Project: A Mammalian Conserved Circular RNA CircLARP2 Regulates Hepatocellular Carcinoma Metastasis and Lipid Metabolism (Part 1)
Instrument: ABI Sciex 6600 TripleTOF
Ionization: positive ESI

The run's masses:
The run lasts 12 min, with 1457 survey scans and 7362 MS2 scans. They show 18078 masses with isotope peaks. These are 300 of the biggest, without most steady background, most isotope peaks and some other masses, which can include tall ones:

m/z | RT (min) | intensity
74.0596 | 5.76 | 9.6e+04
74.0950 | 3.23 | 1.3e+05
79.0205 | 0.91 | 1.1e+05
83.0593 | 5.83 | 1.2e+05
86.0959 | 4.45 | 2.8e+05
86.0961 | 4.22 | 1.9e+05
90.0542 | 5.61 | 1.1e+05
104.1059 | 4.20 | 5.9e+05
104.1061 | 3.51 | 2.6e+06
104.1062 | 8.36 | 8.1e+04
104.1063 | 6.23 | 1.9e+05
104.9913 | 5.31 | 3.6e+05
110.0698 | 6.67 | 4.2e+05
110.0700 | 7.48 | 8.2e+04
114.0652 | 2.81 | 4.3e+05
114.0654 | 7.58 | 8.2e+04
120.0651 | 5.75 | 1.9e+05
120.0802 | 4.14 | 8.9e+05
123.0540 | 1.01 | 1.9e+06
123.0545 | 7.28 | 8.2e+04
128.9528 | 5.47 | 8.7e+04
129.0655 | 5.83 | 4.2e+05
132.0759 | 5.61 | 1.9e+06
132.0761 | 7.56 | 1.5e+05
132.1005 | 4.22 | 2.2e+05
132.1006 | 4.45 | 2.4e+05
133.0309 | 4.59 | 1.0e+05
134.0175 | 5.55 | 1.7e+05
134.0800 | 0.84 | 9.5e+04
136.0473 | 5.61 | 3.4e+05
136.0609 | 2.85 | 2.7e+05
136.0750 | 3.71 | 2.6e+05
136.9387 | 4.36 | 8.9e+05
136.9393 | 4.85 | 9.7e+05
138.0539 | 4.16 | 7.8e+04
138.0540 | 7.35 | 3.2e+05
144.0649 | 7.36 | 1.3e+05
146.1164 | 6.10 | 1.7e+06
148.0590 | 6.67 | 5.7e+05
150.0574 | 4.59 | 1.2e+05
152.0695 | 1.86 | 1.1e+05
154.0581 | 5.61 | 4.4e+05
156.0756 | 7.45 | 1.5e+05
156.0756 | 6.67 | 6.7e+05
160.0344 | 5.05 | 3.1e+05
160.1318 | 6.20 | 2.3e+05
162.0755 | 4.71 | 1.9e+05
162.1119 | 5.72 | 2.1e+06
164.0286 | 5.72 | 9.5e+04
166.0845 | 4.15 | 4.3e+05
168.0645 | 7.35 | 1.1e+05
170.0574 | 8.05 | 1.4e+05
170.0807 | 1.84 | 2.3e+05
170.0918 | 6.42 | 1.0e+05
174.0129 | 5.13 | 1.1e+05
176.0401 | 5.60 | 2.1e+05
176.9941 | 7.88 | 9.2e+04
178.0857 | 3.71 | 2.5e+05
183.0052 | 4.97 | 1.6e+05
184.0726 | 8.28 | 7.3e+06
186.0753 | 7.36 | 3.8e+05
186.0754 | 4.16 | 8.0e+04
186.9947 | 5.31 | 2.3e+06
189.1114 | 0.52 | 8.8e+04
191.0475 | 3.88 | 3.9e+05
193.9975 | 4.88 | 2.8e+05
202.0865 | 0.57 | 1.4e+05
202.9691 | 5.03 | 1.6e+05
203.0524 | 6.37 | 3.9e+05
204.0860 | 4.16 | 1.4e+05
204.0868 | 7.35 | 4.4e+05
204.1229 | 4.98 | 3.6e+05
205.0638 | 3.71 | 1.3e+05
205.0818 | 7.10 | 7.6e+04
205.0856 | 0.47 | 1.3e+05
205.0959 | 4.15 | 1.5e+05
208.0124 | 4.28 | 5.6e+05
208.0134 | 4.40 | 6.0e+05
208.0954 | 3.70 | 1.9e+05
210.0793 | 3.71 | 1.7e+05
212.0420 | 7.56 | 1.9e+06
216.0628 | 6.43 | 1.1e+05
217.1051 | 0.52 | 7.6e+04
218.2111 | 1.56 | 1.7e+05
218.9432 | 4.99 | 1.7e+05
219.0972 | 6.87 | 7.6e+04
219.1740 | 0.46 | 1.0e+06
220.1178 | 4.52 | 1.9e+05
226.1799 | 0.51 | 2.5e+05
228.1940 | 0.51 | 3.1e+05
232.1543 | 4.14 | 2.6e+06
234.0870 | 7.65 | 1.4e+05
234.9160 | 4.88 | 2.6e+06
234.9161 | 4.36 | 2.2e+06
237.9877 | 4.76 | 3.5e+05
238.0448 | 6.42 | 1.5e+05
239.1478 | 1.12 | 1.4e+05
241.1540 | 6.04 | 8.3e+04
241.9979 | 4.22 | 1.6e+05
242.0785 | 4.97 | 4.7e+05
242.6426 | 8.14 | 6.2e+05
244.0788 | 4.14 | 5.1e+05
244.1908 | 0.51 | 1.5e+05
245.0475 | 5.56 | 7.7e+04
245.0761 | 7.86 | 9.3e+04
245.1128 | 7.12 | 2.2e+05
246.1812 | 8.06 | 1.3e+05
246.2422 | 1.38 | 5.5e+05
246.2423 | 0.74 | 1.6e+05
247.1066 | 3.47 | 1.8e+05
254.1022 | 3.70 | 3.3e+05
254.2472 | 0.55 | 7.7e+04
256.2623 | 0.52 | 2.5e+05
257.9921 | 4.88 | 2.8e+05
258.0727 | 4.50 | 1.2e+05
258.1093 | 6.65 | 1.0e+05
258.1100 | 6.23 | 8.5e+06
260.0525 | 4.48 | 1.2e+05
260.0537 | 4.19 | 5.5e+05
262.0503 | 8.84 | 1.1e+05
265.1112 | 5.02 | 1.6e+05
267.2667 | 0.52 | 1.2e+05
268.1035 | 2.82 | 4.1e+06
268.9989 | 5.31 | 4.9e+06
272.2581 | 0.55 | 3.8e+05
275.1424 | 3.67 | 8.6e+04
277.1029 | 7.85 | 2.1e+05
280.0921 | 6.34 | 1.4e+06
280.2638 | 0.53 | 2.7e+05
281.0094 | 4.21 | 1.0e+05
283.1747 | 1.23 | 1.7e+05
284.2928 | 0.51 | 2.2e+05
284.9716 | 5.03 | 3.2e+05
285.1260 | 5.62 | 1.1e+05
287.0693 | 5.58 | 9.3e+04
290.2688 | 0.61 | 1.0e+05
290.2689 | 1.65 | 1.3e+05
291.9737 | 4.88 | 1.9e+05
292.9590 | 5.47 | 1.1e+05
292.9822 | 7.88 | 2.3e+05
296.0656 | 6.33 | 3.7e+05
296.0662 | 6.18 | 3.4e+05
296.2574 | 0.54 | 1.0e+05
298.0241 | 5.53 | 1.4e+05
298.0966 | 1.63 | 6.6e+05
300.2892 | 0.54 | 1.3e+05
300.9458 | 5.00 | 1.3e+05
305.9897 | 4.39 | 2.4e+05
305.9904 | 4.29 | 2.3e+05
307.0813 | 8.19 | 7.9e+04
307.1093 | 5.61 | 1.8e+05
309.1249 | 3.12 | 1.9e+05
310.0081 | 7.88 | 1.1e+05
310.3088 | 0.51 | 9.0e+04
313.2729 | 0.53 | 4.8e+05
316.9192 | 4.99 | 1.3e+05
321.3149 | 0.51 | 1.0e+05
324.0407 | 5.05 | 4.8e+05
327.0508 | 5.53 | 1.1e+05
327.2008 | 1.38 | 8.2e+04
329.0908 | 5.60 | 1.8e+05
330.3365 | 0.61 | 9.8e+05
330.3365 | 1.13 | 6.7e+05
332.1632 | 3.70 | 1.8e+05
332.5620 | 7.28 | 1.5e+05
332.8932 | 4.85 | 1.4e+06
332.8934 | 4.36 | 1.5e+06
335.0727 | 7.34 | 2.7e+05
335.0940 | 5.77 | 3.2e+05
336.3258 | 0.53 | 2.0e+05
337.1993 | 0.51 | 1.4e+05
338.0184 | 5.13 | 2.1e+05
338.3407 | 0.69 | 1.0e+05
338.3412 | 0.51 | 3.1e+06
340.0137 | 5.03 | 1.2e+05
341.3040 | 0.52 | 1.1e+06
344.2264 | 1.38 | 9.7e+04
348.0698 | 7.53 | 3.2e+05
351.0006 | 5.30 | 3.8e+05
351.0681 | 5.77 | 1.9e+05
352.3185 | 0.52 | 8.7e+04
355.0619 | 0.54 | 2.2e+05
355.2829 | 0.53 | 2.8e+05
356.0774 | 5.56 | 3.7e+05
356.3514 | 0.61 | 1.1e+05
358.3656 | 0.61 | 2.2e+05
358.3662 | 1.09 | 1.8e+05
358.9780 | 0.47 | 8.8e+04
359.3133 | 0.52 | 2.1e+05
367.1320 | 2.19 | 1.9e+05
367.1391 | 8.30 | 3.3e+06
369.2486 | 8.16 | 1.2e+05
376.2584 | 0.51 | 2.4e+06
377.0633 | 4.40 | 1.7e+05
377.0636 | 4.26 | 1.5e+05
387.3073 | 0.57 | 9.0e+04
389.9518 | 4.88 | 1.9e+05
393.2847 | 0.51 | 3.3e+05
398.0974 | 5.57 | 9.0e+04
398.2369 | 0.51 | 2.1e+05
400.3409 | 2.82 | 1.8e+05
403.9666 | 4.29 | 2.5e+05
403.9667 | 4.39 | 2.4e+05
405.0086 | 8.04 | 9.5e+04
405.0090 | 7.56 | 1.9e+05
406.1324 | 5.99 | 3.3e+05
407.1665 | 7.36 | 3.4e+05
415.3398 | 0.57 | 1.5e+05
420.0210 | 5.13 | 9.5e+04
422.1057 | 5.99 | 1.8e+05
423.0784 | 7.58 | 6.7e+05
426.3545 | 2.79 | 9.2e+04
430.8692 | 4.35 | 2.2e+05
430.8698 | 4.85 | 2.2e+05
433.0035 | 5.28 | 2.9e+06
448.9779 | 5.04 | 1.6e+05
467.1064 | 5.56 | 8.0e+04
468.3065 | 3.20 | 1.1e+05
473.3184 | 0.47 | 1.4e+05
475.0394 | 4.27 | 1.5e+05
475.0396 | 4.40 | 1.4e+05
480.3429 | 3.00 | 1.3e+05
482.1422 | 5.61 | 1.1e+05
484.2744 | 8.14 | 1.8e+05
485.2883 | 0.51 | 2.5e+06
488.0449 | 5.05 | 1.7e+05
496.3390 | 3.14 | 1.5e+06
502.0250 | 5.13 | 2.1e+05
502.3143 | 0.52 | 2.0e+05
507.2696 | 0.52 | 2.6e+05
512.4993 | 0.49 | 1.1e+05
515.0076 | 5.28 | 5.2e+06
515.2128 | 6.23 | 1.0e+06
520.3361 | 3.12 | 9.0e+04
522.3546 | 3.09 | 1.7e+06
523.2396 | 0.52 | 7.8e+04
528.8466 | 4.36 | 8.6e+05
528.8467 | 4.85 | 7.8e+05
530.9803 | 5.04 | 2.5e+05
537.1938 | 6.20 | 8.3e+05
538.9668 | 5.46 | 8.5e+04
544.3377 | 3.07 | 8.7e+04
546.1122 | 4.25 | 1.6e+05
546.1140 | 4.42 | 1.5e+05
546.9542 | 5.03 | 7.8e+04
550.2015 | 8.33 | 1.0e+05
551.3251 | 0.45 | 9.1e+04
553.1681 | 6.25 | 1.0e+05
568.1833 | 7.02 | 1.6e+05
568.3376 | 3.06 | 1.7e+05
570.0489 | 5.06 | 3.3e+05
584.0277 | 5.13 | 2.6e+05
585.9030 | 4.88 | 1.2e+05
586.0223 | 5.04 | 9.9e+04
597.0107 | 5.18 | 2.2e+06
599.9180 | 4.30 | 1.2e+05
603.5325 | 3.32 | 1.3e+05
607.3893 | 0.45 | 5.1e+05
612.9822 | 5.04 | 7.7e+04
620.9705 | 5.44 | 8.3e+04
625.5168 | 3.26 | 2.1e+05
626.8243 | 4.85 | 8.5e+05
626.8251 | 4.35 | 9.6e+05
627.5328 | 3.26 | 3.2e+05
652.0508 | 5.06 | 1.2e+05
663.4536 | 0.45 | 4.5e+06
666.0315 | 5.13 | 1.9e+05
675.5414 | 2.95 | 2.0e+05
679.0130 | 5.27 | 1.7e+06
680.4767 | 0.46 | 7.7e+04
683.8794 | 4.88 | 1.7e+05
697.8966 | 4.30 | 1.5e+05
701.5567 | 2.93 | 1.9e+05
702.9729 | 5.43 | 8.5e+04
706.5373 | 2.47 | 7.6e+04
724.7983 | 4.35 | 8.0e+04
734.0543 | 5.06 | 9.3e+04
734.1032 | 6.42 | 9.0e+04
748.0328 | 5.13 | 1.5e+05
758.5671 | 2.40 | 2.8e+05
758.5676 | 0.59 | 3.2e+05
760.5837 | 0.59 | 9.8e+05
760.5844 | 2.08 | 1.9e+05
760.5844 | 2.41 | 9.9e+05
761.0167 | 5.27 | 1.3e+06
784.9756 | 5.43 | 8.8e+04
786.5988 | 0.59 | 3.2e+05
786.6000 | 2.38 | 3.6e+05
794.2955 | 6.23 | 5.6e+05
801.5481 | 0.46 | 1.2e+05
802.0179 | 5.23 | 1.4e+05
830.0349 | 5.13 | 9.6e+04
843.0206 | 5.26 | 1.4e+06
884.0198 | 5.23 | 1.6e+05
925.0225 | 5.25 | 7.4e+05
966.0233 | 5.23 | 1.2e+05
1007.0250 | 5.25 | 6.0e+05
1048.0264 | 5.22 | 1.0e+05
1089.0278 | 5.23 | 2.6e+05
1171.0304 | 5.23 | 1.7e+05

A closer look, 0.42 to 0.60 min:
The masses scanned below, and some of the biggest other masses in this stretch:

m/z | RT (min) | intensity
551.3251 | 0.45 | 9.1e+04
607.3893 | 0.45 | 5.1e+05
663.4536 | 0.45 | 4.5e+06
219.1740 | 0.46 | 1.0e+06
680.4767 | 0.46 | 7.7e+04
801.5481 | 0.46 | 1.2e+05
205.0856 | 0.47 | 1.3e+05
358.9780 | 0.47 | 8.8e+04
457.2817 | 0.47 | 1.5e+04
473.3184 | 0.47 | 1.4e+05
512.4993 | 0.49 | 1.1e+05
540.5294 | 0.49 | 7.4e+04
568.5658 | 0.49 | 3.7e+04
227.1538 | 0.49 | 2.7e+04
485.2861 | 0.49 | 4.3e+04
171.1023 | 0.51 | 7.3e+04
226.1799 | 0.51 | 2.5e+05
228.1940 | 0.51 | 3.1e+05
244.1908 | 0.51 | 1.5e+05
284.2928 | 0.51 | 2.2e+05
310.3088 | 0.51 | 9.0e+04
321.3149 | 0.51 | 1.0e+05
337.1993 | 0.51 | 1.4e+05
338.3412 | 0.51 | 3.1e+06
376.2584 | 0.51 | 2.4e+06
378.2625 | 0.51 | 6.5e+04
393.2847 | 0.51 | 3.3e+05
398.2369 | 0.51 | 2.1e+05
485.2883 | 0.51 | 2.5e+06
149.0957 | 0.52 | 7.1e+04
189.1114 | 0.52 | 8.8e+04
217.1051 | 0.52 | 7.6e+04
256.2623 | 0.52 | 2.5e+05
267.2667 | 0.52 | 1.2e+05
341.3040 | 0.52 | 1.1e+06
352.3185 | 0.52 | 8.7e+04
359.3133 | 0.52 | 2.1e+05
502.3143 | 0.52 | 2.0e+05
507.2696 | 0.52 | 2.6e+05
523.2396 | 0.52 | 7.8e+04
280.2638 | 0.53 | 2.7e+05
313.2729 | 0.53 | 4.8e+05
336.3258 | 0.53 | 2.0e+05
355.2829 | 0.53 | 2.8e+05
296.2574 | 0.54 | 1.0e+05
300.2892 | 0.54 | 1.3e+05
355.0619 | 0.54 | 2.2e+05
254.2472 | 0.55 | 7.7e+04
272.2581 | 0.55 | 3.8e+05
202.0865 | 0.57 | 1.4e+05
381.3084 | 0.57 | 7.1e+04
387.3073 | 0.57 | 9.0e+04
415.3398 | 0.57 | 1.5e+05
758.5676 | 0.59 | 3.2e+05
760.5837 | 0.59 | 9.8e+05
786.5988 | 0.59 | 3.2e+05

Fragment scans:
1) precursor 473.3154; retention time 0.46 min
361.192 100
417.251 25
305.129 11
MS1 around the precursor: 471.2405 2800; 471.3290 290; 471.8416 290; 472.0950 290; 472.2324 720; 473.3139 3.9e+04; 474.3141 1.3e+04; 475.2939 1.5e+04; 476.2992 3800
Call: Tentative composition C29H46O3P+. Class: Benzene and substituted derivatives.
Peak assignments: 361.192 = C21H30O3P+ (C8H16 lost); 305.129 = C17H22O3P+ (C12H24 lost)

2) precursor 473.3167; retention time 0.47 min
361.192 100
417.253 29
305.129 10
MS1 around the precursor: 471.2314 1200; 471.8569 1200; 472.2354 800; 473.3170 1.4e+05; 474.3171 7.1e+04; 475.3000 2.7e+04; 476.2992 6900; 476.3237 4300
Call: Likely formula C29H45O3P ([M+H]+, ion C29H46O3P+). Class: Benzene and substituted derivatives.
Peak assignments: 417.253 = C25H38O3P+ (C4H8 lost); 361.192 = C21H30O3P+ (C8H16 lost); 305.129 = C17H22O3P+ (C12H24 lost)

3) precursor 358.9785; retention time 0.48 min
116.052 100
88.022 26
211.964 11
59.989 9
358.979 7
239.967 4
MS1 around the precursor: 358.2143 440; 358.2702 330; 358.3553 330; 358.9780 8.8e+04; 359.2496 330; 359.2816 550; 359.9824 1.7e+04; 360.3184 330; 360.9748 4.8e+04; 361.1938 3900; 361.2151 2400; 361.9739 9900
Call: Probably not a sample metabolite as such: aluminium adduct ion, AlC15H8O7S+.

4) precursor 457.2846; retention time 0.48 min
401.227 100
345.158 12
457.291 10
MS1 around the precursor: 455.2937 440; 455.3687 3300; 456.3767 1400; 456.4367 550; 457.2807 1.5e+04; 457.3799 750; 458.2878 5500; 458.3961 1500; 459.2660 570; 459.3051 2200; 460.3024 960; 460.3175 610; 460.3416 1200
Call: Likely formula C28H41O3P ([M+H]+, ion C28H42O3P+).
Chance of each structure for C28H41O3P [M+H]+: 27% CC(C)(C)c1cc(C(C)(C)C)c2op(O)oc3c(C(C)(C)C)cc(C(C)(C)C)cc3c2c1; 73% none of these
Peak assignments: 457.291 = C28H42O3P+ precursor; 401.227 = C24H34O3P+ (C4H8 lost); 345.158 = C20H26O3P+ (C8H16 lost)

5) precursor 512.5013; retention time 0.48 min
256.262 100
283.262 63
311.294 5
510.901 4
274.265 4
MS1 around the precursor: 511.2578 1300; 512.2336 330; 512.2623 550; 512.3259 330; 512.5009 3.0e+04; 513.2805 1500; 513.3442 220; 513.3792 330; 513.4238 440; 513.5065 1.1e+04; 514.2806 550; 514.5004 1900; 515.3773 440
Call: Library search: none. Candidate ion formulas, none certain: C32H66NO3+, score 0.74. Assuming C32H66NO3+: fragment formulas: 311.294 C20H39O2+, 283.262 C18H35O2+, 256.262 C16H34NO+.

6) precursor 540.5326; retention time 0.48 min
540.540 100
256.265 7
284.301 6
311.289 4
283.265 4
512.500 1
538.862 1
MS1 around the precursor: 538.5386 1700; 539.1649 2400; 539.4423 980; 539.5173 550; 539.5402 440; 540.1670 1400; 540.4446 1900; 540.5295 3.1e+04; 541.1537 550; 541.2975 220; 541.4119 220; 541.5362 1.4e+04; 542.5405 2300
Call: Composition C34H70NO3+; not identified further.
Peak assignments: 540.540 = C34H70NO3+ precursor; 512.500 = C32H66NO3+ (C2H4 lost); 283.265 = C18H35O2+; 256.265 = C16H34NO+

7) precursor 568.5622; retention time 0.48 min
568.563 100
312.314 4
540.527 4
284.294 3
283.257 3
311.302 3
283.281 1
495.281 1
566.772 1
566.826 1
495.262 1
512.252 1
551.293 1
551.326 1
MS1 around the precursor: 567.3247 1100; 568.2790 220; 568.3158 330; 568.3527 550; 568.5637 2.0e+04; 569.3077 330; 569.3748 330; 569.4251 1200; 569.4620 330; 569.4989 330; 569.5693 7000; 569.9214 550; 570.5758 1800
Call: Composition C36H74NO3+; not identified further. This scan alone may not settle the call.

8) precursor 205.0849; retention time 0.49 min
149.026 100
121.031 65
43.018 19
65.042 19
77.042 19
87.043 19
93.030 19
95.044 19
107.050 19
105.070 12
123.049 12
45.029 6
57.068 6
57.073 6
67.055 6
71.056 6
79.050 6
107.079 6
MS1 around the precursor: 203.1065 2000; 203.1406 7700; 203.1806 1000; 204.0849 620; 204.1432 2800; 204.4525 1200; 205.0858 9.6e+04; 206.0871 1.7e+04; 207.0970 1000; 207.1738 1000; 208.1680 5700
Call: Tentative composition C12H13O3+. Much of the strong signal is not assigned to this ion.

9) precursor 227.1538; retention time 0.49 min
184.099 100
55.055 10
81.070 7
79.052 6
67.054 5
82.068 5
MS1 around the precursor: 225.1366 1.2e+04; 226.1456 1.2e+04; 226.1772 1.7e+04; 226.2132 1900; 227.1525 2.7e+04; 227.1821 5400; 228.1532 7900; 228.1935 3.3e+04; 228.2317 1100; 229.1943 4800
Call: Tentatively N-Isopropyl-N-phenyl-p-phenylenediamine, CC(C)Nc1ccc(Nc2ccccc2)cc1 (C15H18N2, [M+H]+).
Chance of each structure for C15H18N2 [M+H]+: 56% N-Isopropyl-N-phenyl-p-phenylenediamine, CC(C)Nc1ccc(Nc2ccccc2)cc1; 44% none of these
Peak assignments: 81.070 = C6H9+ (C9H10N2 lost); 67.054 = C5H7+ (C10H12N2 lost); 55.055 = C4H7+ (C11H12N2 lost)

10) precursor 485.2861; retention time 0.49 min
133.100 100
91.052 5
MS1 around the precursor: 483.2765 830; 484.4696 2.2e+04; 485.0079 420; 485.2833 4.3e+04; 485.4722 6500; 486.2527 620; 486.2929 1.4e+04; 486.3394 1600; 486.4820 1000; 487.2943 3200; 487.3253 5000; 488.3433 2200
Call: Likely CCCc1ccc(C2OC(C(O)CO)C3OC(c4ccc(CCC)cc4)OC(CCC)C3O2)cc1 (C29H40O6, [M+H]+). Class: Benzene and substituted derivatives.
Chance of each structure for C29H40O6 [M+H]+: 86% CCCc1ccc(C2OC(C(O)CO)C3OC(c4ccc(CCC)cc4)OC(CCC)C3O2)cc1; 14% none of these
Peak assignments: 133.100 = C10H13+

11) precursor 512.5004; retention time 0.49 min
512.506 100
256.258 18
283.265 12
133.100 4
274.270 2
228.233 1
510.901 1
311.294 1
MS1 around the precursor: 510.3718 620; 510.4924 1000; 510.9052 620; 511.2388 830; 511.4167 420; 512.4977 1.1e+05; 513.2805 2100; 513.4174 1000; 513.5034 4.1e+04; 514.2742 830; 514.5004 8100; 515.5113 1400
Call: Elutes with scan 6, which has this ion among its fragments, so it may be a piece formed before the scan. Without that clue: Composition C32H66NO3+; not identified further.

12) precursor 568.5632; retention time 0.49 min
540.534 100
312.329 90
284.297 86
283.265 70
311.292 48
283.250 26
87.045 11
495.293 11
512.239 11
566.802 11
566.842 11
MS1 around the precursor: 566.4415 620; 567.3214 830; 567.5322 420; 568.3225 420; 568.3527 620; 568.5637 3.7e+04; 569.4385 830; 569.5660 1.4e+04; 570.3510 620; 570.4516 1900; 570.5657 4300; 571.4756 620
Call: Composition C36H74NO3+; not identified further. Class: Fatty Acyls. This scan alone may not settle the call.
Peak assignments: 540.534 = C34H70NO3+ (C2H4 lost); 312.329 = C20H42NO+; 311.292 = C20H39O2+; 284.297 = C18H38NO+; 283.265 = C18H35O2+; 87.045 = C4H7O2+

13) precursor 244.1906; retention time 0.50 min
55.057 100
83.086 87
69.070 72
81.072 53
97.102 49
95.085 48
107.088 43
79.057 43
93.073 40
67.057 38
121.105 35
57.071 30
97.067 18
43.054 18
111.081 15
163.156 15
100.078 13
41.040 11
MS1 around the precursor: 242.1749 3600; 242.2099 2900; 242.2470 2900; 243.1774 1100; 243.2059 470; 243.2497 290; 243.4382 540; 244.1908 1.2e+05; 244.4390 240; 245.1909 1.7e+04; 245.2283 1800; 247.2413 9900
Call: Composition C13H26NO3+; not identified further. This ion alone may not settle the call. Much of the strong signal is not assigned to this ion.

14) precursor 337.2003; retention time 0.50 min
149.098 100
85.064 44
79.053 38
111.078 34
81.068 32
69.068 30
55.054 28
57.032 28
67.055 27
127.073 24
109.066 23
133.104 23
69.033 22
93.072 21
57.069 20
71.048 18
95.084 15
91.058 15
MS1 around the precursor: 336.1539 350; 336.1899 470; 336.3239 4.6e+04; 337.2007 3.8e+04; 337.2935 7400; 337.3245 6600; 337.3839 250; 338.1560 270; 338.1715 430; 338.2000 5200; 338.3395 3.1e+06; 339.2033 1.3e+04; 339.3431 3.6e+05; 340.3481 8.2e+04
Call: Likely formula C19H28O5 ([M+H]+, ion C19H29O5+).
Peak assignments: 109.066 = C7H9O+; 85.064 = C5H9O+; 81.068 = C6H9+; 79.053 = C6H7+; 71.048 = C4H7O+; 69.068 = C5H9+; 69.033 = C4H5O+; 67.055 = C5H7+; 57.069 = C4H9+; 57.032 = C3H5O+; 55.054 = C4H7+

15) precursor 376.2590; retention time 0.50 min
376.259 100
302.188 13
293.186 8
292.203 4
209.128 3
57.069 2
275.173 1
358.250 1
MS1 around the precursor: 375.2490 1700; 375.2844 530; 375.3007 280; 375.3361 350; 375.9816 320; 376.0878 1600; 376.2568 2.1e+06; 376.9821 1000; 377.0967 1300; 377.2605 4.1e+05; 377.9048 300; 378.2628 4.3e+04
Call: Composition C21H34N3O3+; not identified further. Class: Benzene and substituted derivatives.
Peak assignments: 376.259 = C21H34N3O3+ precursor; 358.250 = C21H32N3O2+ (H2O lost); 302.188 = C17H24N3O2+ (C4H10O lost); 293.186 = C16H25N2O3+ (C5H9N lost); 275.173 = C16H23N2O2+ (C5H11NO lost); 209.128 = C11H17N2O2+ (C10H17NO lost); 57.069 = C4H9+

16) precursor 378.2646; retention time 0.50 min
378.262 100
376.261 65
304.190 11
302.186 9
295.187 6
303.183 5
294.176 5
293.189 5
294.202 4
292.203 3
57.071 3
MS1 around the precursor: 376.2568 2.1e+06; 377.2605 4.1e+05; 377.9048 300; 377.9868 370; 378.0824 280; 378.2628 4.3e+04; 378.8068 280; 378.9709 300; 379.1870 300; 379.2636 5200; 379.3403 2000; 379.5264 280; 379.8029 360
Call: Tentatively CC(C)(C)C(=O)Nc1cc(NC(=O)C(C)(C)C)cc(NC(=O)C(C)(C)C)c1 (C21H33N3O3, [M+H]+). What was isolated is the M+2 isotope of that ion.

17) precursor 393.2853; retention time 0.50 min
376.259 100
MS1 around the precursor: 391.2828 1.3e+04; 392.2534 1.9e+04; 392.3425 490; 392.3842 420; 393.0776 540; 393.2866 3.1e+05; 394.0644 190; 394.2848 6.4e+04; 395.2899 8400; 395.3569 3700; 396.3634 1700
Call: Tentatively CC(C)(C)C(=O)Nc1cc(NC(=O)C(C)(C)C)cc(NC(=O)C(C)(C)C)c1 (C21H33N3O3, [M+NH4]+). Class: Benzene and substituted derivatives.
Chance of each structure for C21H33N3O3 [M+NH4]+: 60% CC(C)(C)C(=O)Nc1cc(NC(=O)C(C)(C)C)cc(NC(=O)C(C)(C)C)c1; 40% none of these
Peak assignments: 376.259 = C21H34N3O3+ (NH3 lost)

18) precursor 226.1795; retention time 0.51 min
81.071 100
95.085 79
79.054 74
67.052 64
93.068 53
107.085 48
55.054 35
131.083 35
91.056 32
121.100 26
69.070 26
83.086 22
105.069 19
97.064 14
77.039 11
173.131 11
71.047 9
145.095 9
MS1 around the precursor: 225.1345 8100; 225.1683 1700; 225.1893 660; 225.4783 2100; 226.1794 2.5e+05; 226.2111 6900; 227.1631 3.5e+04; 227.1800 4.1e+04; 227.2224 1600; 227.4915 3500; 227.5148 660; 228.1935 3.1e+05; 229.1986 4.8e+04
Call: Composition C13H24NO2+; not identified further.
Peak assignments: 173.131 = C13H17+ (2 H2O + NH3 lost); 121.100 = C9H13+ (C4H11NO2 lost); 107.085 = C8H11+ (C5H13NO2 lost); 105.069 = C8H9+; 97.064 = C6H9O+ (C7H15NO lost); 95.085 = C7H11+ (C6H13NO2 lost); 83.086 = C6H11+ (C7H13NO2 lost); 81.071 = C6H9+ (C7H15NO2 lost); 79.054 = C6H7+ (C7H17NO2 lost); 77.039 = C6H5+; 69.070 = C5H9+ (C8H15NO2 lost); 55.054 = C4H7+ (C9H17NO2 lost)

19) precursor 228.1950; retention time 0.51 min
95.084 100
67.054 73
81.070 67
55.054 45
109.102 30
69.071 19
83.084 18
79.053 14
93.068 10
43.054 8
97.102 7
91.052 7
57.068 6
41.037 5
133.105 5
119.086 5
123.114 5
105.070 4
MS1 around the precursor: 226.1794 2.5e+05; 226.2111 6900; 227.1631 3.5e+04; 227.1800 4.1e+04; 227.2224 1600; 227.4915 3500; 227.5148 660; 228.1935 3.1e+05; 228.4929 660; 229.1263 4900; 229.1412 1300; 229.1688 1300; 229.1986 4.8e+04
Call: Composition C13H26NO2+; not identified further.
Peak assignments: 119.086 = C9H11+; 109.102 = C8H13+ (C5H13NO2 lost); 105.070 = C8H9+; 97.102 = C7H13+ (C6H13NO2 lost); 81.070 = C6H9+ (C7H17NO2 lost); 79.053 = C6H7+; 69.071 = C5H9+ (C8H17NO2 lost); 67.054 = C5H7+ (C8H19NO2 lost); 55.054 = C4H7+ (C9H19NO2 lost); 43.054 = C3H7+ (C10H19NO2 lost); 41.037 = C3H5+ (C10H21NO2 lost)

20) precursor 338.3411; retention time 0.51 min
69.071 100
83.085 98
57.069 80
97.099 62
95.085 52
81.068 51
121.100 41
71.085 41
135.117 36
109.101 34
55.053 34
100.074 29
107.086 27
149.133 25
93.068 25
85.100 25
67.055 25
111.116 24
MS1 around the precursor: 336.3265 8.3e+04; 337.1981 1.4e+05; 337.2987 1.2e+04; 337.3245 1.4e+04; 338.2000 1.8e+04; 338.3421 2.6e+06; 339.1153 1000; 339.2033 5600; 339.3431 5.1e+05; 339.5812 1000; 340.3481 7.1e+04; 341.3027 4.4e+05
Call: FA 22:1 amide, C22H43NO, [M+H]+ (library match). Class: fatty acid amide.
Peak assignments: 149.133 = C11H17+; 135.117 = C10H15+; 121.100 = C9H13+; 111.116 = C8H15+; 109.101 = C8H13+; 107.086 = C8H11+; 95.085 = C7H11+; 85.100 = C6H13+; 83.085 = C6H11+; 81.068 = C6H9+; 71.085 = C5H11+; 69.071 = C5H9+; 67.055 = C5H7+; 57.069 = C4H9+; 55.053 = C4H7+

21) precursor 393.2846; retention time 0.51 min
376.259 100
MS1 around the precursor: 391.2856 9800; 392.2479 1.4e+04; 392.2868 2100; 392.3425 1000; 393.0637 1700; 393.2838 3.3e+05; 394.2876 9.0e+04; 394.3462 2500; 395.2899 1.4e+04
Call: Tentatively CC(C)(C)C(=O)Nc1cc(NC(=O)C(C)(C)C)cc(NC(=O)C(C)(C)C)c1 (C21H33N3O3, [M+NH4]+).
Chance of each structure for C21H33N3O3 [M+NH4]+: 60% CC(C)(C)C(=O)Nc1cc(NC(=O)C(C)(C)C)cc(NC(=O)C(C)(C)C)c1; 40% none of these
Peak assignments: 376.259 = C21H34N3O3+ (NH3 lost)

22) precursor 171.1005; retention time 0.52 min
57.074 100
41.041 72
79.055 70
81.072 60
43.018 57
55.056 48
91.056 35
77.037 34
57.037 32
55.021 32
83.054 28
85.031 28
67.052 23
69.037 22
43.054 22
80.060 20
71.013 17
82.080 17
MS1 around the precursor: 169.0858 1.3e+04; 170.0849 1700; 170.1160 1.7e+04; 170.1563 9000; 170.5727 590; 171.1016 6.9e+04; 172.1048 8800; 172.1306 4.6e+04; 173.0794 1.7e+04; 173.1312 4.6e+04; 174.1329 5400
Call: Composition C9H15O3+; not identified further. This ion alone may not settle the call. Much of the strong signal is not assigned to this ion.

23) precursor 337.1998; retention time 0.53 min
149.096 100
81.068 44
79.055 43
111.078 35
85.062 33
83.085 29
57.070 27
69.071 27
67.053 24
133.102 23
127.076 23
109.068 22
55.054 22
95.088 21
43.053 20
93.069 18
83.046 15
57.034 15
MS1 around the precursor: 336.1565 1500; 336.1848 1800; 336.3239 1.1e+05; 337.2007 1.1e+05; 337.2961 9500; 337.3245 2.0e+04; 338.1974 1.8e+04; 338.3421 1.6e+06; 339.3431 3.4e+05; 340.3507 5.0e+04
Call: Likely formula C19H28O5 ([M+H]+, ion C19H29O5+).
Peak assignments: 149.096 = C10H13O+ (C9H16O4 lost); 133.102 = C10H13+; 127.076 = C7H11O2+; 93.069 = C7H9+; 83.085 = C6H11+; 79.055 = C6H7+; 69.071 = C5H9+; 67.053 = C5H7+; 57.070 = C4H9+; 57.034 = C3H5O+; 55.054 = C4H7+; 43.053 = C3H7+

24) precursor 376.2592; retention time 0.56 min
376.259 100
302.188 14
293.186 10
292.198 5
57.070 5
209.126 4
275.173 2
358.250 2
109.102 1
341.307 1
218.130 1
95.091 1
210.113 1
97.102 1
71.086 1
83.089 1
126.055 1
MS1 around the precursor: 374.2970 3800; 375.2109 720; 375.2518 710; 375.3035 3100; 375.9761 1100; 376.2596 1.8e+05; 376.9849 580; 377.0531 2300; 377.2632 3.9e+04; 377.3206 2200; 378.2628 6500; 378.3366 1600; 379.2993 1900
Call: Comes out with scan 17, and the two masses fit one molecule, C21H33N3O3, as [M+NH4]+ there and [M+H]+ here. Likely CC(C)(C)C(=O)Nc1cc(NC(=O)C(C)(C)C)cc(NC(=O)C(C)(C)C)c1 (C21H33N3O3, [M+H]+).
Chance of each structure for C21H33N3O3 [M+H]+: 75% CC(C)(C)C(=O)Nc1cc(NC(=O)C(C)(C)C)cc(NC(=O)C(C)(C)C)c1; 25% none of these
Peak assignments: 376.259 = C21H34N3O3+ precursor; 358.250 = C21H32N3O2+ (H2O lost); 302.188 = C17H24N3O2+ (C4H10O lost); 293.186 = C16H25N2O3+ (C5H9N lost); 275.173 = C16H23N2O2+ from *c1cc(NC(=O)C(C)(C)C)cc(NC(=O)C(C)(C)C)c1; 218.130 = C12H16N3O+ (C9H18O2 lost); 210.113 = C11H16NO3+ (C10H18N2 lost); 126.055 = C6H8NO2+; 109.102 = C8H13+; 97.102 = C7H13+; 71.086 = C5H11+; 57.070 = C4H9+ from *C(C)(C)C

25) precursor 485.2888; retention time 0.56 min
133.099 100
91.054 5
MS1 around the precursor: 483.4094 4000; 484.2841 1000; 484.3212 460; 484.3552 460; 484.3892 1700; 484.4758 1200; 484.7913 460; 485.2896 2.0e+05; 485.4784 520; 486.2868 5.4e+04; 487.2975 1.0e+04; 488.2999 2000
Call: Composition C29H41O6+; not identified further. This ion alone may not settle the call. Much of the strong signal is not assigned to this ion.

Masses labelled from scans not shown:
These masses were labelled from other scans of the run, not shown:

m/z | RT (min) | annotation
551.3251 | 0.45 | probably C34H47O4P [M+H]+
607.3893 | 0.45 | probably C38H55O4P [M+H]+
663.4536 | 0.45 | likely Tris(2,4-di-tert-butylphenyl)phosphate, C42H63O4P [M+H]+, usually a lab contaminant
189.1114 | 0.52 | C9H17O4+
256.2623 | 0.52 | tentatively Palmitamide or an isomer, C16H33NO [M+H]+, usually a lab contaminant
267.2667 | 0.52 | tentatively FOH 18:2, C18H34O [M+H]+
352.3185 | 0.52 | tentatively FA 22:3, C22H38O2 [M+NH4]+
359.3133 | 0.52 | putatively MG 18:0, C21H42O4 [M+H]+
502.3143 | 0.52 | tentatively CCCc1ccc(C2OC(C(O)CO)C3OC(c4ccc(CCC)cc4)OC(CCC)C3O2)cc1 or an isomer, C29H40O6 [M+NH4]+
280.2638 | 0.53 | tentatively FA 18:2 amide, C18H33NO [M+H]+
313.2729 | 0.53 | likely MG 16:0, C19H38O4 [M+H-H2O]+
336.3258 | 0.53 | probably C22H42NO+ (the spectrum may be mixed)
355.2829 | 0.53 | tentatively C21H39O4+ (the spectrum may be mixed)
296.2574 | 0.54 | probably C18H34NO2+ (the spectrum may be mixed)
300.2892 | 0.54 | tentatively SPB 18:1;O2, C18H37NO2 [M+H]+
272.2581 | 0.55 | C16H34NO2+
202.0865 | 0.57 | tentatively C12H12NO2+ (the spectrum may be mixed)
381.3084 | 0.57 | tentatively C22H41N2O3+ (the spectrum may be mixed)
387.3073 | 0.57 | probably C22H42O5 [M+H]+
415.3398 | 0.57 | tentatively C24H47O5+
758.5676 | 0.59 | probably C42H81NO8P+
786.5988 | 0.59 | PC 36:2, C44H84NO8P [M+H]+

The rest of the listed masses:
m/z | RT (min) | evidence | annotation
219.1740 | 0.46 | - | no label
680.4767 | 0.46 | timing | probably [M+NH4]+ of the molecule that gives 663.4536 (likely Tris(2,4-di-tert-butylphenyl)phosphate), usually a lab contaminant
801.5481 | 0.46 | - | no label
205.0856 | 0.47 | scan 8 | tentatively C12H13O3+ (the spectrum may be mixed)
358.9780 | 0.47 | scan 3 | probably an aluminium adduct ion
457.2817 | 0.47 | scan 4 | probably C28H41O3P [M+H]+
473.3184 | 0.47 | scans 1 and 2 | probably C29H45O3P [M+H]+
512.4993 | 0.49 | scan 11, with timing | C32H66NO3+, probably an in-source fragment of the molecule that gives 540.5294 (C34H70NO3+)
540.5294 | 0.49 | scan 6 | C34H70NO3+
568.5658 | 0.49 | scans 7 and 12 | probably C36H74NO3+
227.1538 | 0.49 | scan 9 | tentatively N-Isopropyl-N-phenyl-p-phenylenediamine, C15H18N2 [M+H]+, usually a lab contaminant
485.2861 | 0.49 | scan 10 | likely CCCc1ccc(C2OC(C(O)CO)C3OC(c4ccc(CCC)cc4)OC(CCC)C3O2)cc1, C29H40O6 [M+H]+
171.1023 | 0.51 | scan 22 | probably C9H15O3+ (the spectrum may be mixed)
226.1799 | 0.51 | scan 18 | C13H24NO2+
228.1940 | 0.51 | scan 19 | C13H26NO2+
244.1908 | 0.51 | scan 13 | probably C13H26NO3+ (the spectrum may be mixed)
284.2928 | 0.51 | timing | probably [M+NH4]+ of the molecule that gives 267.2667 (tentatively FOH 18:2)
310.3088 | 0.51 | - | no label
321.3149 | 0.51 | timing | probably [M+H-NH3]+ of the molecule that gives 338.3412 (putatively FA 22:1 amide), usually a lab contaminant
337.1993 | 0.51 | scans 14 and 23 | probably C19H28O5 [M+H]+
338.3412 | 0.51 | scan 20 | putatively FA 22:1 amide, C22H43NO [M+H]+, usually a lab contaminant
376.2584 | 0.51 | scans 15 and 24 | likely CC(C)(C)C(=O)Nc1cc(NC(=O)C(C)(C)C)cc(NC(=O)C(C)(C)C)c1, C21H33N3O3 [M+H]+, usually a lab contaminant
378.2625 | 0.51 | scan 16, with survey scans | probably an isotope peak of 376.2584
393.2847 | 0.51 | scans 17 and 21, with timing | probably [M+NH4]+ of the molecule that gives 376.2584 (C21H33N3O3), usually a lab contaminant
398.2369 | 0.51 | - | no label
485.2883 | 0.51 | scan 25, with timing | probably [M+H]+ of the molecule that gives 502.3143 (C29H40O6)
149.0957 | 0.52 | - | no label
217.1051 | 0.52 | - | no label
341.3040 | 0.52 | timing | probably [M+H-H2O]+ of the molecule that gives 359.3133 (putatively MG 18:0)
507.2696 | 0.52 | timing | probably [M+Na]+ of the molecule that gives 502.3143 (C29H40O6)
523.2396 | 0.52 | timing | probably [M+K]+ of the molecule that gives 502.3143 (C29H40O6)
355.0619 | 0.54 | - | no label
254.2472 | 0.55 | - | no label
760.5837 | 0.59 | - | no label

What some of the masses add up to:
- At 0.45 min, 2 masses probably come from one molecule, likely Tris(2,4-di-tert-butylphenyl)phosphate (C42H63O4P), usually a lab contaminant: 663.4536 [M+H]+ and 680.4767 [M+NH4]+.
- At 0.51 min, 2 masses probably come from one molecule, putatively FA 22:1 amide (C22H43NO), usually a lab contaminant: 338.3412 [M+H]+ and 321.3149 [M+H-NH3]+.
- At 0.51 min, 2 masses probably come from one molecule, likely CC(C)(C)C(=O)Nc1cc(NC(=O)C(C)(C)C)cc(NC(=O)C(C)(C)C)c1 (C21H33N3O3), usually a lab contaminant: 376.2584 [M+H]+ and 393.2847 [M+NH4]+.
- At 0.52 min, 2 masses probably come from one molecule, putatively MG 18:0 (C21H42O4): 359.3133 [M+H]+ and 341.3040 [M+H-H2O]+.
- At 0.52 min, 4 masses probably come from one molecule, tentatively CCCc1ccc(C2OC(C(O)CO)C3OC(c4ccc(CCC)cc4)OC(CCC)C3O2)cc1 or an isomer (C29H40O6): 502.3143 [M+NH4]+, 485.2883 [M+H]+, 507.2696 [M+Na]+ and 523.2396 [M+K]+.
- At 0.52 min, 2 masses probably come from one molecule, tentatively FOH 18:2 (C18H34O): 267.2667 [M+H]+ and 284.2928 [M+NH4]+.